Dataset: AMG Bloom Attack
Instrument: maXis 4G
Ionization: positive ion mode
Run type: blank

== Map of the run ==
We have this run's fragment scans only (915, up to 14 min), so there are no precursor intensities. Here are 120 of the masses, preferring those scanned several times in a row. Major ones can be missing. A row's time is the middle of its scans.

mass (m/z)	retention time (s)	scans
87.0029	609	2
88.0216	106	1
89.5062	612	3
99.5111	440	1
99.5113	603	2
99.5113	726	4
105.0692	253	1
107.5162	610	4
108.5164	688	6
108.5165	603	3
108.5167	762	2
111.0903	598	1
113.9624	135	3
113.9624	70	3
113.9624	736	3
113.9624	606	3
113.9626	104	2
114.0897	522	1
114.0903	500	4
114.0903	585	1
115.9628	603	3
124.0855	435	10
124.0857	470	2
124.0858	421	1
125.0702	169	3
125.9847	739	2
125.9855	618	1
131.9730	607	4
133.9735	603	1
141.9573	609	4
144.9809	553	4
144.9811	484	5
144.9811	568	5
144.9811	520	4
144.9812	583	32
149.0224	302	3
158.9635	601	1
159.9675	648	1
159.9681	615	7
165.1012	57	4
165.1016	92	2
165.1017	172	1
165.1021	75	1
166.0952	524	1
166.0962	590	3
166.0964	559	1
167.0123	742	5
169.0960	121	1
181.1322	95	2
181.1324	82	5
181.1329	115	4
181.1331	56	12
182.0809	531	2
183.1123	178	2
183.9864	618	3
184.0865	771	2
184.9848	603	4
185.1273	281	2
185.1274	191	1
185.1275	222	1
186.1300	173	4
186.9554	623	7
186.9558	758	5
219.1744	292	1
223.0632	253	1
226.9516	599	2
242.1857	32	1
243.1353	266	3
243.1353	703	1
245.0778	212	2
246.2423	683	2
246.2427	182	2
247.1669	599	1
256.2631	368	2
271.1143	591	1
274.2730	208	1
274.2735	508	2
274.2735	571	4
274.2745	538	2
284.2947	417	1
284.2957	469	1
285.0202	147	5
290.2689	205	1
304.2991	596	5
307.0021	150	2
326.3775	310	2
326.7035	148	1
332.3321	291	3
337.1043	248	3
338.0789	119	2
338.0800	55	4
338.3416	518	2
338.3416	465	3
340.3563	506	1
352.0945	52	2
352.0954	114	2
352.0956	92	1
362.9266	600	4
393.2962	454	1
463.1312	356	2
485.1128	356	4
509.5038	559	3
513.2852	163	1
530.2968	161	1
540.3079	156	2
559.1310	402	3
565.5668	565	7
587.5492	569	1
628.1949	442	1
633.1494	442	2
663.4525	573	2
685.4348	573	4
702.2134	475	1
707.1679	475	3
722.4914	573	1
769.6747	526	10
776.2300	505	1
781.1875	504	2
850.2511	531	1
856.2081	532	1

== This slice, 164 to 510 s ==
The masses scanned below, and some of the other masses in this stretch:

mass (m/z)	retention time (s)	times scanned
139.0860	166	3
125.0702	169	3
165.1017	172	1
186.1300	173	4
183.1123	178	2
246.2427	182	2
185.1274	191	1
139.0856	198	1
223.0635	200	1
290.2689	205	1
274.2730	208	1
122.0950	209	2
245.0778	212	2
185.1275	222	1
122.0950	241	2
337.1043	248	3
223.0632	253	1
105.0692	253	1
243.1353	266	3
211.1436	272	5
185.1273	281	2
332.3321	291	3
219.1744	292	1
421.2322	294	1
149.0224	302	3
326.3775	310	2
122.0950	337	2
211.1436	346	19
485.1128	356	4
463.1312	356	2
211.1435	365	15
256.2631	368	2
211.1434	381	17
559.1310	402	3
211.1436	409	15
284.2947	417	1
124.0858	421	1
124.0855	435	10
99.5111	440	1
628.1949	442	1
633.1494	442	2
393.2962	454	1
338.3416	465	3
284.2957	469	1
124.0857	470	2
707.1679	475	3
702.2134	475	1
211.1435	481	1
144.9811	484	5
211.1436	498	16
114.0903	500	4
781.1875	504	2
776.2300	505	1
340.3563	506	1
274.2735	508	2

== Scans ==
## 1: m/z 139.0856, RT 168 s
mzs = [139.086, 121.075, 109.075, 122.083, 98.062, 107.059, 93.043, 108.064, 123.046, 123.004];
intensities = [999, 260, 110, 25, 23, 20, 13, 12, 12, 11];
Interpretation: Fragment formulas: 121.075 C7H9N2+, 109.075 C6H9N2+, 107.059 C6H7N2+, 93.043 C5H5N2+. Ion formula C7H11N2O+; adduct and structure open. Confidence 1.00.

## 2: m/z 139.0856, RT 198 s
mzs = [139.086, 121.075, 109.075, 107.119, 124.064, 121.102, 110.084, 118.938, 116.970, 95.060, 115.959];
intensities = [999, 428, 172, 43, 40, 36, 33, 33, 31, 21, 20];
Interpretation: Assigned ions: 121.075 C7H9N2+, 109.075 C6H9N2+, 95.060 C5H7N2+. Tentative composition C7H11N2O+. Confidence 0.73.

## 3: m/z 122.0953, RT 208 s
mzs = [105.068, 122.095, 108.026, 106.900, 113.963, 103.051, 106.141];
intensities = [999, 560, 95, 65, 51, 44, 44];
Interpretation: Ion formula C8H12N+; adduct and structure open. Confidence 1.00.

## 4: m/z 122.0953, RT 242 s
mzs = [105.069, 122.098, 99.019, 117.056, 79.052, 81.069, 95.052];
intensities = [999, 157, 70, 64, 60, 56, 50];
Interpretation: Fragments: 105.069 C8H9+, 81.069 C6H9+, 79.052 C6H7+. Ion formula C8H12N+; adduct and structure open. Confidence 0.92.

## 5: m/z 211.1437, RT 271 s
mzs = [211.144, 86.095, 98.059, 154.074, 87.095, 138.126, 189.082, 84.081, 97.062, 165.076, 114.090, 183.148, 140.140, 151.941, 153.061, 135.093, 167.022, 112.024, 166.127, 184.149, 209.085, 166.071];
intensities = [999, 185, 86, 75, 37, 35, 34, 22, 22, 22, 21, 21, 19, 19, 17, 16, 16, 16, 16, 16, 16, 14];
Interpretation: Fragment formulas: 138.126 C9H16N+, 98.059 C5H8NO+, 86.095 C5H12N+. Ion formula C11H19N2O2+; adduct and structure open. Confidence 0.94. Class: Carboxylic acids and derivatives.
Ranked candidates for C11H18N2O2 [M+H]+:
- Cyclo(proline-leucine), CC(C)CC1NC(=O)C2CCCN2C1=O, p=0.32
- CCCCC1NC(=O)C2CCCN2C1=O, p=0.05
- none of these, p=0.63

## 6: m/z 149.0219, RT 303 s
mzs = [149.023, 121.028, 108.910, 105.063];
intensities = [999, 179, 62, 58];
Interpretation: Ion formula C8H5O3+; adduct and structure open. May be an in-source fragment. Confidence 0.95.

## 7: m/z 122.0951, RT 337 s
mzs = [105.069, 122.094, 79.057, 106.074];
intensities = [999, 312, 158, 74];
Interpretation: Ion formula C8H12N+; adduct and structure open. Confidence 1.00.

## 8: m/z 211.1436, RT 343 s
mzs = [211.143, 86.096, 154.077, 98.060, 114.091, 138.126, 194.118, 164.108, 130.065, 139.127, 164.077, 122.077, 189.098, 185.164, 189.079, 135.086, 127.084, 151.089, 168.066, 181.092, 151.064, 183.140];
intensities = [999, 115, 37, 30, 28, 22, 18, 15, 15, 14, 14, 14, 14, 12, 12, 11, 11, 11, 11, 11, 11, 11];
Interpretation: Assigned product ions: 194.118 C11H16NO2+, 164.108 C10H14NO+, 138.126 C9H16N+, 114.091 C6H12NO+, 98.060 C5H8NO+, 86.096 C5H12N+. Ion formula C11H19N2O2+; adduct and structure open. Confidence 0.91.
Ranked candidates for C11H18N2O2 [M+H]+:
- Cyclo(proline-leucine), CC(C)CC1NC(=O)C2CCCN2C1=O, p=0.18
- CCCCC1NC(=O)C2CCCN2C1=O, p=0.09
- none of these, p=0.73

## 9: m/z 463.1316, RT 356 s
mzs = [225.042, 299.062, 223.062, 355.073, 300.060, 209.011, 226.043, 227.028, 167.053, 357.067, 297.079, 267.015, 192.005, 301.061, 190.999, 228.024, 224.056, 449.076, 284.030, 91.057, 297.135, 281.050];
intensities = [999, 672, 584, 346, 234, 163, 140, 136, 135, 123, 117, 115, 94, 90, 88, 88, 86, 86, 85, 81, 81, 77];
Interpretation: Likely siloxane background ion. Confidence 0.92.

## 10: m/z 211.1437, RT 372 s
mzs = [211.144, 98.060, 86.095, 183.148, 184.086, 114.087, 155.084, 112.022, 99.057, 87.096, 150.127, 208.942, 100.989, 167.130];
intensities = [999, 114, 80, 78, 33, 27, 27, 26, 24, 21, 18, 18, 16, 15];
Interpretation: Assigned product ions: 98.060 C5H8NO+, 86.095 C5H12N+. Ion formula C11H19N2O2+; adduct and structure open. Confidence 0.97.
Ranked candidates for C11H18N2O2 [M+H]+:
- Cyclo(proline-leucine), CC(C)CC1NC(=O)C2CCCN2C1=O, p=0.09
- CCCCC1NC(=O)C2CCCN2C1=O, p=0.06
- none of these, p=0.85

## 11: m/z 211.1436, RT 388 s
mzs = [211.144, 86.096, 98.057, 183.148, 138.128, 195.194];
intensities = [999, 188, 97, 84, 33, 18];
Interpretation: Assigned ions: 183.148 C10H19N2O+, 138.128 C9H16N+, 86.096 C5H12N+. Likely formula C11H18N2O2 ([M+H]+, ion C11H19N2O2+). Confidence 0.92.
Ranked candidates for C11H18N2O2 [M+H]+:
- Cyclo(proline-leucine), CC(C)CC1NC(=O)C2CCCN2C1=O, p=0.32
- CCCCC1NC(=O)C2CCCN2C1=O, p=0.15
- none of these, p=0.53

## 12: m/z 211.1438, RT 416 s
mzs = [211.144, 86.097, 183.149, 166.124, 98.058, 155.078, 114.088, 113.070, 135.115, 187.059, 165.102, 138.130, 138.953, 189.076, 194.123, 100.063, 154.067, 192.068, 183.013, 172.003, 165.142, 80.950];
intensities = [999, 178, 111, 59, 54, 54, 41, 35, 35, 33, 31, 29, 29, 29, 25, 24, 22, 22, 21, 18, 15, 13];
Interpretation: Assigned ions: 183.149 C10H19N2O+, 98.058 C5H8NO+, 86.097 C5H12N+. Ion formula C11H19N2O2+; adduct and structure open. Confidence 0.97.
Ranked candidates for C11H18N2O2 [M+H]+:
- Cyclo(proline-leucine), CC(C)CC1NC(=O)C2CCCN2C1=O, p=0.10
- CCCCC1NC(=O)C2CCCN2C1=O, p=0.05
- none of these, p=0.85

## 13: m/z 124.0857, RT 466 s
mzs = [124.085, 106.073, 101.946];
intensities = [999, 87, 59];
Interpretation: Ion formula C6H10N3+; adduct and structure open. A better scan would help confirm this.

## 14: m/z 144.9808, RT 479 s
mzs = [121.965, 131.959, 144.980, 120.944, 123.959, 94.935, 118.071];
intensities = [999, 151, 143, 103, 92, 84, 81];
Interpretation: Tentative composition C2H7ClO3P+. A better scan would help confirm this. Much of the strong signal is not assigned to this ion.

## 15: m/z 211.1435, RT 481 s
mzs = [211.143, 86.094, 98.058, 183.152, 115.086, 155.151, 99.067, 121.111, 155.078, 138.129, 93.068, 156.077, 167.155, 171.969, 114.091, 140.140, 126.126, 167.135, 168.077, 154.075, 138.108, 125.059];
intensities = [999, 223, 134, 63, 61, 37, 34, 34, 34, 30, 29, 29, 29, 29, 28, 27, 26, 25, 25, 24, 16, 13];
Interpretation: Losses from the precursor: CO2 to 167.155. Assigned ions: 115.086 C5H11N2O+, 98.058 C5H8NO+. Ion formula C11H19N2O2+; adduct and structure open.

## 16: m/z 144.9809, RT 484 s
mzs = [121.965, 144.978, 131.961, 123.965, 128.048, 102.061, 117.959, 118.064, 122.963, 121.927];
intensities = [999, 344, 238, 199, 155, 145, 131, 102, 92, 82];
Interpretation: Likely inorganic or metal-containing ion. Confidence 0.80.

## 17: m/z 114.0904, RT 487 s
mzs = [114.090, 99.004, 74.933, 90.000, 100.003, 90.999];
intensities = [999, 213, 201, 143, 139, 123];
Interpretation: Tentative composition C6H12NO+. A better scan would help confirm this.

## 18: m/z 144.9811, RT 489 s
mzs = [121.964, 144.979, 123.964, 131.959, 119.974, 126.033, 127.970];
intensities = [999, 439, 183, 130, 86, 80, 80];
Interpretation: Likely inorganic or metal-containing ion. A better scan would help confirm this. Confidence 0.78.

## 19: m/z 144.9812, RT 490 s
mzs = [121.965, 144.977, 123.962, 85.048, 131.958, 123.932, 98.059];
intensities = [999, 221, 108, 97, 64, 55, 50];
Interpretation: Likely inorganic or metal-containing ion. Confidence 0.80.

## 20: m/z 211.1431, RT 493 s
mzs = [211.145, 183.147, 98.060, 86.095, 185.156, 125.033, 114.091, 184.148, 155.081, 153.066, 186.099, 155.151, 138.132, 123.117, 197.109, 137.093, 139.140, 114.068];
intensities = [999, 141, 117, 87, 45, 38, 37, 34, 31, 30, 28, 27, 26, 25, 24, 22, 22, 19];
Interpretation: Losses from the precursor: CO to 183.147, C4H8 to 155.081. Fragment formulas: 125.033 C5H5N2O2+, 98.060 C5H8NO+, 86.095 C5H12N+. Ion formula C11H19N2O2+; adduct and structure open. Confidence 0.95. Class: Carboxylic acids and derivatives.

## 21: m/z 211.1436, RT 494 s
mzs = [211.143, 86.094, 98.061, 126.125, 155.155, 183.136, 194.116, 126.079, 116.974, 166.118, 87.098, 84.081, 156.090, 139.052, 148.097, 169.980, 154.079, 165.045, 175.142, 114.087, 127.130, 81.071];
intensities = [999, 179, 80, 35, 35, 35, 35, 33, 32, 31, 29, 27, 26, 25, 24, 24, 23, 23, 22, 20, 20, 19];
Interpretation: Losses from the precursor: NH3 to 194.116. Ion formula C11H19N2O2+; adduct and structure open. A better scan would help confirm this.

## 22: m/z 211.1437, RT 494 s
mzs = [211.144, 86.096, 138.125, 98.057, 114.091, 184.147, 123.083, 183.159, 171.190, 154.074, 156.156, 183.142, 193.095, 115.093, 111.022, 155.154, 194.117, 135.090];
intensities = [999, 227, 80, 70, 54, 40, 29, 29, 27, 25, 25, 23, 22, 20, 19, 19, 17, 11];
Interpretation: Fragments: 194.117 C11H16NO2+, 155.154 C9H19N2+, 135.090 C8H11N2+, 114.091 C6H12NO+, 86.096 C5H12N+. Tentatively Cyclo(proline-leucine), CC(C)CC1NC(=O)C2CCCN2C1=O or a related isomer (C11H18N2O2, [M+H]+). Confidence 0.61.
Ranked candidates for C11H18N2O2 [M+H]+:
- Cyclo(proline-leucine), CC(C)CC1NC(=O)C2CCCN2C1=O, p=0.30
- CCCCC1NC(=O)C2CCCN2C1=O, p=0.10
- none of these, p=0.60

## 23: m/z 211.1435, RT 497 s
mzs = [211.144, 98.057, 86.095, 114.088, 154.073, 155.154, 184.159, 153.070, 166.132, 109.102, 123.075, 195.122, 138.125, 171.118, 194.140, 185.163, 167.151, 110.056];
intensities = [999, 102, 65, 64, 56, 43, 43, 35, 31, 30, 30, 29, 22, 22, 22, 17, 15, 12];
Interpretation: Tentative composition C11H19N2O2+.

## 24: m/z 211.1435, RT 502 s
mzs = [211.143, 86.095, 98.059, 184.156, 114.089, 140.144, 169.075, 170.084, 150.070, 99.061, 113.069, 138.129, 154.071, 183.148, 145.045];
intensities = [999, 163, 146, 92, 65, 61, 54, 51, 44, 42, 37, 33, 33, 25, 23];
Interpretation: Losses from the precursor: CO to 183.148. Assigned ions: 140.144 C9H18N+, 138.129 C9H16N+, 114.089 C6H12NO+, 113.069 C5H9N2O+, 98.059 C5H8NO+, 86.095 C5H12N+. Tentatively Cyclo(proline-leucine), CC(C)CC1NC(=O)C2CCCN2C1=O or a related isomer (C11H18N2O2, [M+H]+). Confidence 0.61.
Ranked candidates for C11H18N2O2 [M+H]+:
- Cyclo(proline-leucine), CC(C)CC1NC(=O)C2CCCN2C1=O, p=0.44
- CCCCC1NC(=O)C2CCCN2C1=O, p=0.04
- none of these, p=0.52

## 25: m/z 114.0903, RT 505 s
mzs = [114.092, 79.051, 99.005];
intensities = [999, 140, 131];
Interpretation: Ion formula C6H12NO+; adduct and structure open. A better scan would help confirm this.

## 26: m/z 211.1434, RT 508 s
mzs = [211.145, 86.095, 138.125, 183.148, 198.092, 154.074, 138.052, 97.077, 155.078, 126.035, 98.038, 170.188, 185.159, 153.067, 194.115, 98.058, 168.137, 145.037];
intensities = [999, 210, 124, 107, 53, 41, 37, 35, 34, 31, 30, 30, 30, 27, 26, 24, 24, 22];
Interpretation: Fragment formulas: 183.148 C10H19N2O+, 86.095 C5H12N+. Ion formula C11H19N2O2+; adduct and structure open. Confidence 0.93.
Ranked candidates for C11H18N2O2 [M+H]+:
- Cyclo(proline-leucine), CC(C)CC1NC(=O)C2CCCN2C1=O, p=0.30
- CCCCC1NC(=O)C2CCCN2C1=O, p=0.06
- none of these, p=0.64

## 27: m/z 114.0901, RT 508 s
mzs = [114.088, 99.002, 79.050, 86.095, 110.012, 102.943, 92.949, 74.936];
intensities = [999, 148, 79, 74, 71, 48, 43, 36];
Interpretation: Losses from the precursor: CO to 86.095. Fragments with one fitting formula: 86.095 C5H12N+. Commonly read as 86.095 (leucine or isoleucine immonium), though other structures fit.

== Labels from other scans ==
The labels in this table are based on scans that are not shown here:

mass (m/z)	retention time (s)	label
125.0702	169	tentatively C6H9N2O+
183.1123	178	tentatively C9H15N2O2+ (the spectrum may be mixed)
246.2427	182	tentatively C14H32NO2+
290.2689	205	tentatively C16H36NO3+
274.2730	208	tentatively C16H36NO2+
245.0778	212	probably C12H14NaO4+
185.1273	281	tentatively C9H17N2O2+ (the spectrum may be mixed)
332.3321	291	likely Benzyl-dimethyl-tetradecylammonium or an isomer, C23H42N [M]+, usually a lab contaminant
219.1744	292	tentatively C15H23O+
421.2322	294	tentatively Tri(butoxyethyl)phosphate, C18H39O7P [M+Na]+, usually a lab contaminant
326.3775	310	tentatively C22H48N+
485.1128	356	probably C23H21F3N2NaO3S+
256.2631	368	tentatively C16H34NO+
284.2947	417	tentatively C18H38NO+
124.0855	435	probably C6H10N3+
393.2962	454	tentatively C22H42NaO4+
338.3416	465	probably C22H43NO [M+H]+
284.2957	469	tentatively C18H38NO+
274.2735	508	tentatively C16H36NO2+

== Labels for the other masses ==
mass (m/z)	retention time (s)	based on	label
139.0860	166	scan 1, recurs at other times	C7H11N2O+ (perhaps background, or a peak's tail)
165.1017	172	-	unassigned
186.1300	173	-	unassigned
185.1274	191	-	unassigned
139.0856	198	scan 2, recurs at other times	tentatively C7H11N2O+ (perhaps background, or a peak's tail)
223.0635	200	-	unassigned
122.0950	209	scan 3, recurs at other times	C8H12N+ (perhaps background, or a peak's tail)
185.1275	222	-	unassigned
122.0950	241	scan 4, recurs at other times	C8H12N+ (perhaps background, or a peak's tail)
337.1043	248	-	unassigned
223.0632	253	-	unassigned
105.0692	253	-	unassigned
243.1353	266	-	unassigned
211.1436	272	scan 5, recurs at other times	C11H19N2O2+ (perhaps background, or a peak's tail)
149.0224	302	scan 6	probably C8H5O3+
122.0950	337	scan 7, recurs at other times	C8H12N+ (perhaps background, or a peak's tail)
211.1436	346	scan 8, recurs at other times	C11H19N2O2+ (perhaps background, or a peak's tail)
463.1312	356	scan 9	probably a siloxane background ion
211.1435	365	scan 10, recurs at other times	C11H19N2O2+ (perhaps background, or a peak's tail)
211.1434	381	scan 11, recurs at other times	probably C11H18N2O2 [M+H]+ (perhaps background, or a peak's tail)
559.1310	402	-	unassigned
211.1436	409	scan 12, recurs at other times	C11H19N2O2+ (perhaps background, or a peak's tail)
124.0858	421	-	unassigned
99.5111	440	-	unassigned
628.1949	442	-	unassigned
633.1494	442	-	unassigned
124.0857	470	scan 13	probably C6H10N3+
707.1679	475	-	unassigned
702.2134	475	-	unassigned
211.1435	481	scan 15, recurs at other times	probably C11H19N2O2+ (perhaps background, or a peak's tail)
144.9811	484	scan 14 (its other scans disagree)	tentatively C2H7ClO3P+ (the spectrum may be mixed)
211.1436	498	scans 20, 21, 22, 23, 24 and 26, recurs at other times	tentatively Cyclo(proline-leucine) or an isomer, C11H18N2O2 [M+H]+ (perhaps background, or a peak's tail)
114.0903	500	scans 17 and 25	tentatively C6H12NO+
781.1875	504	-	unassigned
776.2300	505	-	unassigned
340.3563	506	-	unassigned